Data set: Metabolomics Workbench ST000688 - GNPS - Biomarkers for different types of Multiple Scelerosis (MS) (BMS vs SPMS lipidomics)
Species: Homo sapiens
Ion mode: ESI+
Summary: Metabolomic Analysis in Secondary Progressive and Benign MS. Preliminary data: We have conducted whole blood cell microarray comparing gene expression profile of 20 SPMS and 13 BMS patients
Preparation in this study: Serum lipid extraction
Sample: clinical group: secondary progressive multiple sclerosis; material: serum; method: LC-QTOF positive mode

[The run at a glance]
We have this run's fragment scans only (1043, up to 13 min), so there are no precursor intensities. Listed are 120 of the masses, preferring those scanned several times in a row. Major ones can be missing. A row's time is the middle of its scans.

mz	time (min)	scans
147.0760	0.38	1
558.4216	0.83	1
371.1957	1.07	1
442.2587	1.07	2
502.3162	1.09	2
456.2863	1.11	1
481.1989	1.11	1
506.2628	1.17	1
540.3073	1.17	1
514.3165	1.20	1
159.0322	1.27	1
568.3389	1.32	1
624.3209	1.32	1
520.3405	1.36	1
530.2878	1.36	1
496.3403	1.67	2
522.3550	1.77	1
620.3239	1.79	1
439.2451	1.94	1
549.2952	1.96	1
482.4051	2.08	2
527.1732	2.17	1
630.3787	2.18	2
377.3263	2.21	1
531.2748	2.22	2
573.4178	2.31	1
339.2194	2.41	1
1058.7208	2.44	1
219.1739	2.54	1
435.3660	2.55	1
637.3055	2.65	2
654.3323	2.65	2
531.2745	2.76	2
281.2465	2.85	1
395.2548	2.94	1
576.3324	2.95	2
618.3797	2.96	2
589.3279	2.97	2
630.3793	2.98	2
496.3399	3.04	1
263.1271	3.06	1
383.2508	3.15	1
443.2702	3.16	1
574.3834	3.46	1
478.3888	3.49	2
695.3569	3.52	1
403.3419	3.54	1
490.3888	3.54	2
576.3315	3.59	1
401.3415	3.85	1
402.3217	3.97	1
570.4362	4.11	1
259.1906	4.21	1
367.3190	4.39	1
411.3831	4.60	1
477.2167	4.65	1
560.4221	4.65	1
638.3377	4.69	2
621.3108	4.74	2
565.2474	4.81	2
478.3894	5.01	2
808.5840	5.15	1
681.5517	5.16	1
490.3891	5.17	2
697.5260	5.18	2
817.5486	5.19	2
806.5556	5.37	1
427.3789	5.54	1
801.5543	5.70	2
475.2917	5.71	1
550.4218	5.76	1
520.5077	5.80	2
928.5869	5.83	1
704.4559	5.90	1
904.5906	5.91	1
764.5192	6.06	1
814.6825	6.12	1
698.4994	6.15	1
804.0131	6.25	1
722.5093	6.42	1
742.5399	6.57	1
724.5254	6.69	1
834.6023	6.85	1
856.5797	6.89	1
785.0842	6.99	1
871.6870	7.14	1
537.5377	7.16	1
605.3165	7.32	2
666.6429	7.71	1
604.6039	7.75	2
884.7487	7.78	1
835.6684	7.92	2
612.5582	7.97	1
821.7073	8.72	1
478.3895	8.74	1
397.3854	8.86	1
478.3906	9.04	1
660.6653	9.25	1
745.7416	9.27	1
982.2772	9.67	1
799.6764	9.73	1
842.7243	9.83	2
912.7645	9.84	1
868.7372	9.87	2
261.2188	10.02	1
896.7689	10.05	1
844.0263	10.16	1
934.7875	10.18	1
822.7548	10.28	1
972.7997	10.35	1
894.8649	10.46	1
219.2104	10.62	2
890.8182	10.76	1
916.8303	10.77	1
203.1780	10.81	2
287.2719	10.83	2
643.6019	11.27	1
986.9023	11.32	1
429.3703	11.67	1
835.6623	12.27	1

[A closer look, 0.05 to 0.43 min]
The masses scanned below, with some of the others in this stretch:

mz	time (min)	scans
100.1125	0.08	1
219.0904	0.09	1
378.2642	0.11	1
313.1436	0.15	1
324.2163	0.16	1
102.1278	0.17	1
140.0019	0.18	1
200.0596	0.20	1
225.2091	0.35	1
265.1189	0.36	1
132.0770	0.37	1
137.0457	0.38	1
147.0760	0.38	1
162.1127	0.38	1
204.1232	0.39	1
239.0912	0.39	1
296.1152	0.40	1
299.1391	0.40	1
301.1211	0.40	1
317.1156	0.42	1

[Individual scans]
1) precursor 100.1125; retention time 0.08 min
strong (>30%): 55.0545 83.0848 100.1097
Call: The ion is C6H14N+. Estimated probability 1.00.
Peaks: 83.0848 C6H11+ loss of NH3 | 55.0545 C4H7+ loss of C2H7N

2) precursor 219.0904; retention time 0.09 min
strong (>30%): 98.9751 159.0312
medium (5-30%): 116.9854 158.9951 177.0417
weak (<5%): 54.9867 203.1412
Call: Reads as metal adduct ion. Estimated probability 0.71.

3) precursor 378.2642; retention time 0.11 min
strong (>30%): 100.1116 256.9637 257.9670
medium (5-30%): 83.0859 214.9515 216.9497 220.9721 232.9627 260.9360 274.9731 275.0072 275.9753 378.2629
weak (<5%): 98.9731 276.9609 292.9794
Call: C22H36NO4+; most likely C22H35NO4 as [M+H]+. No structure assigned.

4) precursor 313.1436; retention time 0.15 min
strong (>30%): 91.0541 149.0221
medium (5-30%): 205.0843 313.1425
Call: [M+H]+ of C19H20O4; probably Benzyl butyl phthalate, CCCCOC(=O)c1ccccc1C(=O)OCc1ccccc1 or a near isomer. Estimated probability 0.81.
Peaks: 313.1425 C19H21O4+ (precursor) | 205.0843 C12H13O3+ | 149.0221 C8H5O3+ | 91.0541 C7H7+
Structure candidates for C19H20O4 [M+H]+, most likely first: Benzyl butyl phthalate, CCCCOC(=O)c1ccccc1C(=O)OCc1ccccc1: 0.45 | other: 0.55

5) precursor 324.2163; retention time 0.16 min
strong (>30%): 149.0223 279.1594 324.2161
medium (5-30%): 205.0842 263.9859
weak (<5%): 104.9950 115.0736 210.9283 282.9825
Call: Best ion formula, uncertain: C18H30NO4+. The call may need more than this one scan. Estimated probability 0.56.
Peaks: 324.2161 C18H30NO4+ (precursor) | 279.1594 C16H23O4+ loss of C2H7N | 149.0223 C8H5O3+
Structure candidates for C18H26O4 [M+NH4]+, most likely first: Dipentyl phthalate, CCCCCOC(=O)c1ccccc1C(=O)OCCCCC: 0.21 | other: 0.79

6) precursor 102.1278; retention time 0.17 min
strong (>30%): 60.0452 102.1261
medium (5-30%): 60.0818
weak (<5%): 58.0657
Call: C6H16N+; most likely C6H15N as [M+H]+. No structure assigned.

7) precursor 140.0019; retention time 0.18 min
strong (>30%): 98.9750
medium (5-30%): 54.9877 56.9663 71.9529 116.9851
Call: Reads as inorganic or metal-containing ion. Estimated probability 0.80.

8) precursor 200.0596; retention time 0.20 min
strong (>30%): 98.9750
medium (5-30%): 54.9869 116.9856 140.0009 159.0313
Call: Reads as calcium adduct ion (CaC7H14NO3+). Estimated probability 0.58.

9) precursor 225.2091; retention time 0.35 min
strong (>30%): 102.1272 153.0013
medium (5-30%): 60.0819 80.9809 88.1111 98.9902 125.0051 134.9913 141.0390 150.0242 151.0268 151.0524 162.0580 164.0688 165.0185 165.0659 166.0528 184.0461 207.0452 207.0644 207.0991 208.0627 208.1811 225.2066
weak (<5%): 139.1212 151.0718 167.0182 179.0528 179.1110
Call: Best ion formula, uncertain: C12H25N4+. The call may need more than this one scan.

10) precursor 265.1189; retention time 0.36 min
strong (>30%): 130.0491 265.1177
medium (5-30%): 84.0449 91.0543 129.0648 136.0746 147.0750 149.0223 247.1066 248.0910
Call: Phenylacetylglutamine, C13H16N2O4, [M+H]+, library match (level 2). SMILES N=C(O)CCC(N=C(O)Cc1ccccc1)C(=O)O.
Peaks: 265.1177 C13H17N2O4+ (precursor) | 248.0910 C13H14NO4+ loss of NH3 | 247.1066 C13H15N2O3+ loss of H2O | 147.0750 C5H11N2O3+ | 136.0746 C8H10NO+ (piece *N=C(O)Cc1ccccc1) | 130.0491 C5H8NO3+ (piece *C(CCC(=N)O)C(=O)O) | 129.0648 C5H9N2O2+ | 91.0543 C7H7+ benzyl/tropylium | 84.0449 C4H6NO+

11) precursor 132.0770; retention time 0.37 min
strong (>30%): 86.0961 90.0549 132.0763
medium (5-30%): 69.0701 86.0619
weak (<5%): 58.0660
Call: The ion is C4H10N3O2+.

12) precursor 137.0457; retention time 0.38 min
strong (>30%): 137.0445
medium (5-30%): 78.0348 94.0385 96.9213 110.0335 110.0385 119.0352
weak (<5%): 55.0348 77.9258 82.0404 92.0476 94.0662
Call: C5H5N4O+; most likely C5H4N4O as [M+H]+. No structure assigned. Estimated probability 0.99.
Peaks: 137.0445 C5H5N4O+ (precursor) | 119.0352 C5H3N4+ loss of H2O | 110.0335 C4H4N3O+ loss of HCN | 94.0385 C4H4N3+ loss of HNCO | 82.0404 C3H4N3+ loss of C2HNO
Structure candidates for C5H4N4O [M+H]+, most likely first: Hypoxanthine, Oc1ncnc2nc[nH]c12: 0.29 | Allopurinol, Oc1ncnc2n[nH]cc12: 0.06 | 8H-purin-2-ol, Oc1ncc2c(n1)=NCN=2: 0.05 | other: 0.60

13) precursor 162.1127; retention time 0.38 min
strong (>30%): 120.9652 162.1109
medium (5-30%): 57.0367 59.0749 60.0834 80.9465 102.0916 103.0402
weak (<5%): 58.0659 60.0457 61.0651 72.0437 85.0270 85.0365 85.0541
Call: The ion is C7H16NO3+.

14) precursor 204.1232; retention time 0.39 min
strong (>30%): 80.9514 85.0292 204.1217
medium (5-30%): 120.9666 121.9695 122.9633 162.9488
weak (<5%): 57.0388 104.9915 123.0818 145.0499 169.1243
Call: [M]+ of C9H18NO4; a weak lead is Acetylcarnitine, CC(=O)OC(CC(=O)O)C[N+](C)(C)C or something close to it.

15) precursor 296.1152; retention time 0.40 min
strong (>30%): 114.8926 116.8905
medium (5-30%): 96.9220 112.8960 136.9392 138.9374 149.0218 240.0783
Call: Best ion formula, uncertain: C14H18NO6+. This scan alone may not settle the call. Some main peaks are unassigned, so the spectrum may be mixed.

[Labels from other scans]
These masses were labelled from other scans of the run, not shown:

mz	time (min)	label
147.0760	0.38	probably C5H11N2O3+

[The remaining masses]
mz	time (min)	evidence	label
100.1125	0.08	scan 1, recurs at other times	C6H14N+ (perhaps background, or a peak's tail)
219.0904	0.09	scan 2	probably a metal adduct ion
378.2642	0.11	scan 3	probably C22H35NO4 [M+H]+
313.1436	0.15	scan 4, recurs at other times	likely Benzyl butyl phthalate or an isomer, C19H20O4 [M+H]+, usually a lab contaminant (perhaps background, or a peak's tail)
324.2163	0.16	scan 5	tentatively C18H30NO4+
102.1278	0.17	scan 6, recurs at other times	probably C6H15N [M+H]+ (perhaps background, or a peak's tail)
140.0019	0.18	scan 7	probably an inorganic or metal-containing ion
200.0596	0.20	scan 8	probably a calcium adduct ion
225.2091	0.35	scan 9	tentatively C12H25N4+
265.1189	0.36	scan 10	putatively Phenylacetylglutamine, C13H16N2O4 [M+H]+
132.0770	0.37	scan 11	probably C4H10N3O2+
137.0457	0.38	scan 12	probably C5H4N4O [M+H]+
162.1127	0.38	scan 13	probably C7H16NO3+
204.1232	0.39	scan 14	tentatively Acetylcarnitine or an isomer, C9H18NO4 [M]+
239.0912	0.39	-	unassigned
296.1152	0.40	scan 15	tentatively C14H18NO6+ (the spectrum may be mixed)
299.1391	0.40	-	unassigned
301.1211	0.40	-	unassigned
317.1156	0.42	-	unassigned